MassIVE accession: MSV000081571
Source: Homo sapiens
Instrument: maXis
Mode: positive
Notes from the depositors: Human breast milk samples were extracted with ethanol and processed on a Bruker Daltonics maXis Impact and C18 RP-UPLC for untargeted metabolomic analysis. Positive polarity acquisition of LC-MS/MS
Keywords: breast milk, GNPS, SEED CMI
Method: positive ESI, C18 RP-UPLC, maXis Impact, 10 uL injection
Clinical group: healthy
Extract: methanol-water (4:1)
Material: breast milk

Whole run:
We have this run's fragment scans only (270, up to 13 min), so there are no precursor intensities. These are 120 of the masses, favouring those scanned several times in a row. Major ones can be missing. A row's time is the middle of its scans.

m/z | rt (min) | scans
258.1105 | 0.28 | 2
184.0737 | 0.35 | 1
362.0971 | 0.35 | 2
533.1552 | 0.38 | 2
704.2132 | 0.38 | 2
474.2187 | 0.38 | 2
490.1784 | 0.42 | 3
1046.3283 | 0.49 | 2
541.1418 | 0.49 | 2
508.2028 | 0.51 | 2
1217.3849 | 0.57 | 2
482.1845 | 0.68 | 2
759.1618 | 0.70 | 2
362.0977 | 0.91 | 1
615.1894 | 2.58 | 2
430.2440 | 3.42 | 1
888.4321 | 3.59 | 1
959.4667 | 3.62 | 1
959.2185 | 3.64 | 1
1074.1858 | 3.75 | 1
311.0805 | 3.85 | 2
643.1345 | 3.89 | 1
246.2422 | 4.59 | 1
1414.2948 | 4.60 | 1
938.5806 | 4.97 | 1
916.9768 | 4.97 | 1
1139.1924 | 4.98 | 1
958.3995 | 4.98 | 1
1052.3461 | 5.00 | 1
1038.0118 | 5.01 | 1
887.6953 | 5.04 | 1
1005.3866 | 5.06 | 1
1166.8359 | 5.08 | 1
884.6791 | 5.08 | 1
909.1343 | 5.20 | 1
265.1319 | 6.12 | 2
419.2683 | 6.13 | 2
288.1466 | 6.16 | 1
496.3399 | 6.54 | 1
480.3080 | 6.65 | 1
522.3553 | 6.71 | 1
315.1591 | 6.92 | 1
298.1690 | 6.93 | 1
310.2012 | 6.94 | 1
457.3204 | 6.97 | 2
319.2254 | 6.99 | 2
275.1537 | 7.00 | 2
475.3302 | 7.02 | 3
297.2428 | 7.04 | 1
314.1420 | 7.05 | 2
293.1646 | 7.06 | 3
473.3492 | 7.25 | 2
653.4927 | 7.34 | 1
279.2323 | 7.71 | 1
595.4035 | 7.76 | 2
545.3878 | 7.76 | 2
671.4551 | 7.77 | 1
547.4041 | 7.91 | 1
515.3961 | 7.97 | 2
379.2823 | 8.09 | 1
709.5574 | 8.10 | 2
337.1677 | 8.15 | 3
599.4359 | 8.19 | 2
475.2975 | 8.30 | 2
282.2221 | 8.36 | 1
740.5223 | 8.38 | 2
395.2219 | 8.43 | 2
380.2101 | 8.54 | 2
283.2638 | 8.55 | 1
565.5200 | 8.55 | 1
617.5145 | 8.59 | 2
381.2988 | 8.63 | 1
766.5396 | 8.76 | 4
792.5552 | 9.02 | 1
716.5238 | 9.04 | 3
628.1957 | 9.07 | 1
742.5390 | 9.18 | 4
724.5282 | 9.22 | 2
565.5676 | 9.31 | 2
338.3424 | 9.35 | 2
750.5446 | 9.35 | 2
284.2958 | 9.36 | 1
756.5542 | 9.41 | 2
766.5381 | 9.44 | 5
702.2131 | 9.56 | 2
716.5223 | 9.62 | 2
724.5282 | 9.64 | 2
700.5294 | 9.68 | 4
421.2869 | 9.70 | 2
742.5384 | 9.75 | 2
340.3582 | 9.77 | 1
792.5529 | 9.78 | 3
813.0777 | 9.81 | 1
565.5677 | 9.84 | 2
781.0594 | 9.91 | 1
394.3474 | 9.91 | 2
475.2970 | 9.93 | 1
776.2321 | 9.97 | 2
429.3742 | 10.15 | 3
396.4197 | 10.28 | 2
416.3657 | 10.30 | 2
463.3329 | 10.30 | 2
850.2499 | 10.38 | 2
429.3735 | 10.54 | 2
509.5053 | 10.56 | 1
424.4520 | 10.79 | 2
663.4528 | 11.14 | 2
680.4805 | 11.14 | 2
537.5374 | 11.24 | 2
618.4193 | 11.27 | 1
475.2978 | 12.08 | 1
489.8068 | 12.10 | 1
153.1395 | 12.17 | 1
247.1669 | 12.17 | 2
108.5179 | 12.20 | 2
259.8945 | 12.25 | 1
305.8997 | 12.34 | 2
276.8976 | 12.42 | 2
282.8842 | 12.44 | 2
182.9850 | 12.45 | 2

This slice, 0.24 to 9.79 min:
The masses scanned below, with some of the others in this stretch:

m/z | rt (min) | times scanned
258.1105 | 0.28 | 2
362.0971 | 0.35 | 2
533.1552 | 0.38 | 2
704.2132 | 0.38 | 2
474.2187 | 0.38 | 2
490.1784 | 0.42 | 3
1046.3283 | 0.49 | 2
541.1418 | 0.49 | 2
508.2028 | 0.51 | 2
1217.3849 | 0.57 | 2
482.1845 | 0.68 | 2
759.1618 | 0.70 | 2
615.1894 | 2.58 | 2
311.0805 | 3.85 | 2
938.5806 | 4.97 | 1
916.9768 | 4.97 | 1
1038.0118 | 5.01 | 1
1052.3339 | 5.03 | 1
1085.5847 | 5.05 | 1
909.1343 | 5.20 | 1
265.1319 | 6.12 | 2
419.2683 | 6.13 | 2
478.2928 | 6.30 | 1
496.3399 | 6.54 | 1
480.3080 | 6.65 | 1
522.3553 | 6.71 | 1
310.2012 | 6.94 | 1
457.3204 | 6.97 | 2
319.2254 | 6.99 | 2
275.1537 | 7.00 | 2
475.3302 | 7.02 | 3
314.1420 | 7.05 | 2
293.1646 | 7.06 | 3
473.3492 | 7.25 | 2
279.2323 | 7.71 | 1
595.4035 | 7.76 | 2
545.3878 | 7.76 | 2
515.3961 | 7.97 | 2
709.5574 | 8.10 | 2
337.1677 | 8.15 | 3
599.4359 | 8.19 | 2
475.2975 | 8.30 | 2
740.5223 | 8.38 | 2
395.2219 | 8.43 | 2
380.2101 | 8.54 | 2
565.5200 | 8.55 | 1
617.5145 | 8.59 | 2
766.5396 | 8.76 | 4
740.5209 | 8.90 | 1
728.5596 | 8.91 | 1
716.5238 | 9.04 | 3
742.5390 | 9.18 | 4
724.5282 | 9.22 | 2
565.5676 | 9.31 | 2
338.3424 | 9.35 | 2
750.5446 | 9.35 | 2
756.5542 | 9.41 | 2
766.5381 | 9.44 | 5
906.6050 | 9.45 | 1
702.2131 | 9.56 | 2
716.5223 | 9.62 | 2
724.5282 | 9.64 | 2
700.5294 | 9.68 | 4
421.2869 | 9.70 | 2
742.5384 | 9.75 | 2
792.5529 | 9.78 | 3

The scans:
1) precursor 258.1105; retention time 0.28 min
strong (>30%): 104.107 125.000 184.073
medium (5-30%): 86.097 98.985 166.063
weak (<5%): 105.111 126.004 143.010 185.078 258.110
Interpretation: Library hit: Glycero-3-phosphocholine; C8H20NO6P; [M+H]+; C[N+](C)(C)CCOP(=O)([O-])OCC(O)CO. Belongs to Lipids and lipid-like molecules > Glycerophospholipids.
Peak assignments: m/z 86.097 C5H12N+ | m/z 98.985 H4O4P+ | m/z 104.107 C5H14NO+ choline | m/z 125.000 C2H6O4P+ | m/z 166.063 C5H13NO3P+ (*P(=O)([O-])OCC[N+](C)(C)C) | m/z 184.073 C5H15NO4P+ phosphocholine head group | m/z 258.110 C8H21NO6P+ precursor

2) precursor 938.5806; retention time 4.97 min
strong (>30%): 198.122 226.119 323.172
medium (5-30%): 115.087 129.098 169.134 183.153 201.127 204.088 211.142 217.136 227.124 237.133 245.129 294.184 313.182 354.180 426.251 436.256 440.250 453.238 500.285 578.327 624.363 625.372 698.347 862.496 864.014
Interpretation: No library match. No formula scored well. Fragments with one fitting formula: 169.134 C9H17N2O+, 115.087 C5H11N2O+.

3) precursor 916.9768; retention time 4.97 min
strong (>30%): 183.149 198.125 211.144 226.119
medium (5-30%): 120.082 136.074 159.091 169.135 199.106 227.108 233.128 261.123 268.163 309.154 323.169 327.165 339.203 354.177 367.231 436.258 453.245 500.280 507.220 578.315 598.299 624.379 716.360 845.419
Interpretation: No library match. No formula scored well. Fragments with one fitting formula: 159.091 C10H11N2+, 120.082 C8H10N+.

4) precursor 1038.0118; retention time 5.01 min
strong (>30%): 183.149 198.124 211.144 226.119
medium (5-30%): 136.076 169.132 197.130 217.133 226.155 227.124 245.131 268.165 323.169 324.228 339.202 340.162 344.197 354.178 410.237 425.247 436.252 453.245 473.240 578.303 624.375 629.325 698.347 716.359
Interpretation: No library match. No formula scored well. Fragments with one fitting formula: 136.076 C8H10NO+.

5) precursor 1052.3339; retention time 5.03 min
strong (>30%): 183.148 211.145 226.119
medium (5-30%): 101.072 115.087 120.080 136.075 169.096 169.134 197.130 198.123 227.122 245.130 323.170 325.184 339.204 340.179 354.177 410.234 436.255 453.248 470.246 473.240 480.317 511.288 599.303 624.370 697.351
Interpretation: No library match. No formula scored well. Fragments with one fitting formula: 169.134 C9H17N2O+, 120.080 C8H10N+, 115.087 C5H11N2O+.

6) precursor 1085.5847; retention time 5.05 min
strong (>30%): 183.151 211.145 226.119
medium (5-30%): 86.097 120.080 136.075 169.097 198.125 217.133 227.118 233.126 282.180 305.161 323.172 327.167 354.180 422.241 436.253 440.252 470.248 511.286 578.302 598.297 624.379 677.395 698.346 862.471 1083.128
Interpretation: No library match. No formula scored well. Fragments with one fitting formula: 86.097 C5H12N+.

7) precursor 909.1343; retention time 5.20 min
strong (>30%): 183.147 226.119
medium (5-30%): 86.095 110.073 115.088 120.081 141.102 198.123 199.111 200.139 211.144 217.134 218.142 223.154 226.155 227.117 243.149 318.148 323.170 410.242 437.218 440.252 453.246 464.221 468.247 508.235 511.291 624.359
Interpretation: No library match. No formula scored well. Fragments with one fitting formula: 120.081 C8H10N+.

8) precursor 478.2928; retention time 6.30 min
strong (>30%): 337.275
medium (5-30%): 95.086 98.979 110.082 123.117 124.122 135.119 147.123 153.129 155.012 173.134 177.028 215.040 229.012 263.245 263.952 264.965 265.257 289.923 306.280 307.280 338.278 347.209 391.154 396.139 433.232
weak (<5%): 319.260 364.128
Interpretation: Lipid: LPE 18:2 (C23H44NO7P, [M+H]+).
Peak assignments: m/z 95.086 C7H11+ | m/z 123.117 C9H15+ | m/z 306.280 C20H36NO+ | m/z 337.275 C21H37O3+

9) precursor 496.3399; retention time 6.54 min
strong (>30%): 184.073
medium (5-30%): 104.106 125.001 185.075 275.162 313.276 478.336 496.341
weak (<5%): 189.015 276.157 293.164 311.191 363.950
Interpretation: Level 3: LPC 16:0 | C24H50NO7P | [M+H]+.
Peak assignments: m/z 104.106 C5H14NO+ | m/z 184.073 C5H15NO4P+ | m/z 313.276 C22H35N+• | m/z 496.341 C24H51NO7P+ precursor

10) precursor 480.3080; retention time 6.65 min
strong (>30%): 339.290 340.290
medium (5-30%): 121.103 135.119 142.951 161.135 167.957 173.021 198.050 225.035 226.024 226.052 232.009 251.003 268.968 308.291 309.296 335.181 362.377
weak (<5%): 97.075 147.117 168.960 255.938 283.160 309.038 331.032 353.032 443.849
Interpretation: LPE 18:1, C23H46NO7P, [M+H]+; lysophosphatidylethanolamine by its class-specific fragments.
Peak assignments: m/z 147.117 C11H15+ | m/z 173.021 C3H10O6P+ | m/z 339.290 C21H39O3+

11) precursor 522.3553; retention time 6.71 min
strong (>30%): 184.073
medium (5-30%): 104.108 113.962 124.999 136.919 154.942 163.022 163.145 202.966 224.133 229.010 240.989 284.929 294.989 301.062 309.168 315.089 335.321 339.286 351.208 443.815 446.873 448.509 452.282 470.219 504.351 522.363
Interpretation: LPC 18:1, C26H52NO7P, [M+H]+; lysophosphatidylcholine by its class-specific fragments.
Peak assignments: m/z 104.108 C5H14NO+ | m/z 184.073 C5H15NO4P+

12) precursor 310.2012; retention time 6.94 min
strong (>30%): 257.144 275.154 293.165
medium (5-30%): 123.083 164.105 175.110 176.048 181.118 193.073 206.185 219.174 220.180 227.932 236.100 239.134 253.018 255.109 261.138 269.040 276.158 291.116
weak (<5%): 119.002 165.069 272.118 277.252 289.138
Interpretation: Ion formula probably C17H28NO4+.

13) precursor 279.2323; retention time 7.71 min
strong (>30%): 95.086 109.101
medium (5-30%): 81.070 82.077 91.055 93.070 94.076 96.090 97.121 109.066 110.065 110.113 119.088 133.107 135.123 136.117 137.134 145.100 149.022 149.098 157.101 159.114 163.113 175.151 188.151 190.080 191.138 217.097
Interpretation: Composition C18H31O2+; not identified further. Estimated probability 1.00.
Peak assignments: m/z 81.070 C6H9+ | m/z 91.055 C7H7+ | m/z 93.070 C7H9+ | m/z 95.086 C7H11+ | m/z 109.101 C8H13+ | m/z 163.113 C11H15O+

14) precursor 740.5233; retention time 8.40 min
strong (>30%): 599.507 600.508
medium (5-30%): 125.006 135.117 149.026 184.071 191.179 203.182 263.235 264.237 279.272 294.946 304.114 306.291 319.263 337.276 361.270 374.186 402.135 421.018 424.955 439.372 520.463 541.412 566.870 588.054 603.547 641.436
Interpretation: Composition C41H75NO8P+; not identified further. Estimated probability 0.99. Class: Glycerophospholipids.
Peak assignments: m/z 135.117 C10H15+ | m/z 191.179 C14H23+ | m/z 304.114 C9H23NO8P+ | m/z 319.263 C21H35O2+ | m/z 641.436 C39H62O5P+

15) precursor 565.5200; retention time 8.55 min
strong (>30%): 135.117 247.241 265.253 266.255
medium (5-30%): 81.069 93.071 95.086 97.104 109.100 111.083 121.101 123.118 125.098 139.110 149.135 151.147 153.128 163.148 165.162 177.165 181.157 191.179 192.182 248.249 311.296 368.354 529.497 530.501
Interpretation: Composition C36H69O4+; not identified further. Estimated probability 1.00. Class: Fatty Acyls.
Peak assignments: m/z 81.069 C6H9+ | m/z 93.071 C7H9+ | m/z 95.086 C7H11+ | m/z 121.101 C9H13+ | m/z 123.118 C9H15+ | m/z 135.117 C10H15+ | m/z 151.147 C11H19+ | m/z 153.128 C10H17O+ | m/z 163.148 C12H19+ | m/z 191.179 C14H23+ | m/z 247.241 C18H31+ | m/z 265.253 C18H33O+ | m/z 529.497 C36H65O2+

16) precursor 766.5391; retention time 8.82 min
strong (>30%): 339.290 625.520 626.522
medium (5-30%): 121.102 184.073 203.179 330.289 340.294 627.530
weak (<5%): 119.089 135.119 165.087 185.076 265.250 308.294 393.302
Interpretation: Composition C43H77NO8P+; not identified further. Estimated probability 0.99. Class: Glycerophospholipids.
Peak assignments: m/z 121.102 C9H13+ | m/z 184.073 C5H15NO4P+ | m/z 203.179 C15H23+ | m/z 308.294 C20H38NO+ | m/z 339.290 C21H39O3+ | m/z 625.520 C41H69O4+

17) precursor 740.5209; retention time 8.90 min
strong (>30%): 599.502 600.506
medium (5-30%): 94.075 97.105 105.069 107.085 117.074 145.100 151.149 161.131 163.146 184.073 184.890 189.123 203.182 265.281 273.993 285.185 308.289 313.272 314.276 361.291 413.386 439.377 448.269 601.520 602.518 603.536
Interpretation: Composition C41H75NO8P+; not identified further. Estimated probability 0.99. Class: Glycerophospholipids.
Peak assignments: m/z 107.085 C8H11+ | m/z 151.149 C11H19+ | m/z 184.073 C5H15NO4P+ | m/z 285.185 C19H25O2+ | m/z 313.272 C19H37O3+ | m/z 439.377 C27H51O4+ | m/z 599.502 C39H67O4+ | m/z 601.520 C39H69O4+ | m/z 603.536 C39H71O4+

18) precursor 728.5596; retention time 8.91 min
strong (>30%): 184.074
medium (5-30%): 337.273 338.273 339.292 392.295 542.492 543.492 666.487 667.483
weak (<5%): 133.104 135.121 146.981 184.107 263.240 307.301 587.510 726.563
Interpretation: Composition C41H79NO7P+; not identified further. Estimated probability 0.94. Class: Glycerophospholipids.
Peak assignments: m/z 184.074 C5H15NO4P+ | m/z 337.273 C21H37O3+ | m/z 339.292 C24H37N+• | m/z 392.295 C27H38NO+ | m/z 542.492 C36H64NO2+ | m/z 666.487 C38H69NO6P+

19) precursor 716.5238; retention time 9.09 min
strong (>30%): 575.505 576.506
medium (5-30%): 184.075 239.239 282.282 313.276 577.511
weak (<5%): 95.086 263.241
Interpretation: Composition C39H75NO8P+; not identified further. Estimated probability 1.00. Class: Glycerophospholipids.
Peak assignments: m/z 184.075 C12H10NO+ | m/z 575.505 C37H67O4+

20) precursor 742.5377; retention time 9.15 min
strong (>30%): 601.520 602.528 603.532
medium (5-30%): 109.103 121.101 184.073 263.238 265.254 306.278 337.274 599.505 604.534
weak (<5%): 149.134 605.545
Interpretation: Composition C41H77NO8P+; not identified further. Estimated probability 0.99. Class: Glycerophospholipids.
Peak assignments: m/z 121.101 C9H13+ | m/z 184.073 C5H15NO4P+ | m/z 263.238 C18H31O+ | m/z 265.254 C18H33O+ | m/z 306.278 C20H36NO+ | m/z 337.274 C21H37O3+ | m/z 599.505 C39H67O4+ | m/z 601.520 C39H69O4+ | m/z 602.528 C35H73NO4P+ | m/z 603.532 C39H71O4+

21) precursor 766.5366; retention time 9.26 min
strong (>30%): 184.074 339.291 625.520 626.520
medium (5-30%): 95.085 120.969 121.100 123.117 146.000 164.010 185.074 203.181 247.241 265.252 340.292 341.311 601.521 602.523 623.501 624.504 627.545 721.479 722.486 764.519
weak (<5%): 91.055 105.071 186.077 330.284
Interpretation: Composition C43H77NO8P+; not identified further. Estimated probability 0.99. Class: Glycerophospholipids.
Peak assignments: m/z 91.055 C7H7+ | m/z 95.085 C7H11+ | m/z 120.969 C2H2O4P+ | m/z 121.100 C9H13+ | m/z 123.117 C9H15+ | m/z 146.000 C4H5NO3P+ | m/z 164.010 C4H7NO4P+ | m/z 184.074 C5H15NO4P+ | m/z 247.241 C18H31+ | m/z 265.252 C18H33O+ | m/z 339.291 C21H39O3+ | m/z 601.521 C39H69O4+ | m/z 625.520 C41H69O4+ | m/z 721.479 C41H70O8P+

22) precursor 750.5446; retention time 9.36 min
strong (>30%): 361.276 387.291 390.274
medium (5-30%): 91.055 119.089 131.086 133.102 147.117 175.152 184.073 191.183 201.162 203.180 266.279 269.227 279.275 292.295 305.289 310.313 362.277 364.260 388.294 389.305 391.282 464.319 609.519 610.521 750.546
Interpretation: Composition C43H77NO7P+; not identified further. Estimated probability 1.00. Class: Glycerophospholipids.
Peak assignments: m/z 131.086 C10H11+ | m/z 133.102 C10H13+ | m/z 147.117 C11H15+ | m/z 184.073 C5H15NO4P+ | m/z 203.180 C15H23+ | m/z 269.227 C20H29+ | m/z 361.276 C26H35N+• | m/z 364.260 C18H39NO4P+ | m/z 389.305 C25H41O3+ | m/z 390.274 C24H38O4+• | m/z 391.282 C24H39O4+ | m/z 610.521 C40H68NO3+ | m/z 750.546 C43H77NO7P+ precursor

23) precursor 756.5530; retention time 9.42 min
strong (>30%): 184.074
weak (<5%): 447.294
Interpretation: PC 34:3, C42H78NO8P, [M+H]+; phosphatidylcholine by its class-specific fragments.

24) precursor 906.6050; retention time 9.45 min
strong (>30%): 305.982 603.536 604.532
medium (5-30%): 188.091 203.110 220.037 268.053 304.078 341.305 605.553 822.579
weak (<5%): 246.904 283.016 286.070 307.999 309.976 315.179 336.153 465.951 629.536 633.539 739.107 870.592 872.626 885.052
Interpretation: Ion C47H89NO13P+, likely [M+H]+ of C47H88NO13P; structure open. Estimated probability 0.95. Class: Glycerophospholipids.
Peak assignments: m/z 188.091 C8H14NO4+ | m/z 220.037 C7H11NO5P+ | m/z 283.016 C15H8O4P+ | m/z 304.078 C8H19NO9P+ | m/z 341.305 C21H41O3+ | m/z 603.536 C39H71O4+ | m/z 604.532 C38H70NO4+ | m/z 605.553 C39H73O4+ | m/z 629.536 C37H73O7+ | m/z 633.539 C40H74O3P+
Candidates for C47H88NO13P [M+H]+, with the chance of each: CCCCCC=CCC=CCCCCCCCC(=O)OC(COC(=O)CCCCCCCCCCCCCCCCC)COP(=O)(O)OCCNCC1(O)OCC(O)C(O)C1O: 0.46 | none of these: 0.54

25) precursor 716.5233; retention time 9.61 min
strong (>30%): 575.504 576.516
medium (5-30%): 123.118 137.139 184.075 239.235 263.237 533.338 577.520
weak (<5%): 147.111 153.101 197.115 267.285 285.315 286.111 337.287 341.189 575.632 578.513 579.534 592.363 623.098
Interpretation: Composition C39H75NO8P+; not identified further. Estimated probability 1.00. Class: Glycerophospholipids.
Peak assignments: m/z 184.075 C12H10NO+ | m/z 263.237 C18H31O+ | m/z 575.504 C37H67O4+ | m/z 579.534 C37H71O4+

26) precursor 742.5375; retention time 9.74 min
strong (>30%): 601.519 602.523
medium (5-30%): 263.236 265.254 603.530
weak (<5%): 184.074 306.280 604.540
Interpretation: Level 3: PE 36:3 | C41H76NO8P | [M+H]+.
Peak assignments: m/z 263.236 C18H31O+ | m/z 265.254 C18H33O+ | m/z 306.280 C20H36NO+ | m/z 601.519 C39H69O4+

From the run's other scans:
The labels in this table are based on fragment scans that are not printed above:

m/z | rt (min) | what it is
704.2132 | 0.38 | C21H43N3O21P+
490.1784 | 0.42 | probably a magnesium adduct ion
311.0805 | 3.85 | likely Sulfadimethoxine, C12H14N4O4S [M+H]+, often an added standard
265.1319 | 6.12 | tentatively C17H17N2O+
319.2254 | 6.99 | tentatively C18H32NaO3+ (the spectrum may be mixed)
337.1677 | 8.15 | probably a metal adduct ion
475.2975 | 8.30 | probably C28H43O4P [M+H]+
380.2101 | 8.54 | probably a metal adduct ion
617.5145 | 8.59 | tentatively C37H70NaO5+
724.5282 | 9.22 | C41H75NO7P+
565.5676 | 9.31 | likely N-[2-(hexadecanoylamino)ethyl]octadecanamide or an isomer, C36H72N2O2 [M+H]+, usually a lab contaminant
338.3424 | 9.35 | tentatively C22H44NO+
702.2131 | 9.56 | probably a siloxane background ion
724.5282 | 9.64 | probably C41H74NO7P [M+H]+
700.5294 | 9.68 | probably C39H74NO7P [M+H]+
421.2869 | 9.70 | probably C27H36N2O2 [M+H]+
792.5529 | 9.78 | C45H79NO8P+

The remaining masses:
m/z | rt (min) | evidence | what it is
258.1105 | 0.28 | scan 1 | putatively Glycero-3-phosphocholine, C8H20NO6P [M+H]+
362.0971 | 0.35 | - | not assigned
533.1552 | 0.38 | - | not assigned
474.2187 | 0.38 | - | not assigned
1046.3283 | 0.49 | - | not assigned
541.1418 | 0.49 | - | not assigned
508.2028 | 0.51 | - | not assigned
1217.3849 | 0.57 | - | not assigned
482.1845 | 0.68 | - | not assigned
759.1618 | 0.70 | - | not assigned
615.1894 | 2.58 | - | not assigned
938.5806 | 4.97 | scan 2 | not assigned
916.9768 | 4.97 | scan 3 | not assigned
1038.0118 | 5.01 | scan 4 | not assigned
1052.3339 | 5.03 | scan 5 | not assigned
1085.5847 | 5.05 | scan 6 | not assigned
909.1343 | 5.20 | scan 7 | not assigned
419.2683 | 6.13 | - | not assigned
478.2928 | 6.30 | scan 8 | LPE 18:2, C23H44NO7P [M+H]+
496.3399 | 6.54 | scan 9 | LPC 16:0, C24H50NO7P [M+H]+
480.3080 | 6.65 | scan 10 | LPE 18:1, C23H46NO7P [M+H]+
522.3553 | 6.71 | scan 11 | LPC 18:1, C26H52NO7P [M+H]+
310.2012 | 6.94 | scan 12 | tentatively C17H28NO4+
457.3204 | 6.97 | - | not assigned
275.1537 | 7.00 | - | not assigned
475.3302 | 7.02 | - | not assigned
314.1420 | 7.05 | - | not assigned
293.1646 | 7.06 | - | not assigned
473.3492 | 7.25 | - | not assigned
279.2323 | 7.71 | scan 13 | C18H31O2+
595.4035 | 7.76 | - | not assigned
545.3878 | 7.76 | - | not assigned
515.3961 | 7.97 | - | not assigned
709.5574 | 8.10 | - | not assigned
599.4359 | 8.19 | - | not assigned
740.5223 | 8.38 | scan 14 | C41H75NO8P+
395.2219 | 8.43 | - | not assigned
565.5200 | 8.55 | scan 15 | C36H69O4+
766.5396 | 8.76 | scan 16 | C43H77NO8P+
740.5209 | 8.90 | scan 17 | C41H75NO8P+
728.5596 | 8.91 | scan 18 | C41H79NO7P+
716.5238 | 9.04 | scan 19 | C39H75NO8P+
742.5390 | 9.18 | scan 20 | C41H77NO8P+
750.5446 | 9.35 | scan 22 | C43H77NO7P+
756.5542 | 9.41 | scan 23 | PC 34:3, C42H78NO8P [M+H]+
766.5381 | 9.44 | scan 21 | C43H77NO8P+
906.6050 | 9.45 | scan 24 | probably C47H88NO13P [M+H]+
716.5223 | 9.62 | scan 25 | C39H75NO8P+
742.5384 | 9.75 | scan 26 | PE 36:3, C41H76NO8P [M+H]+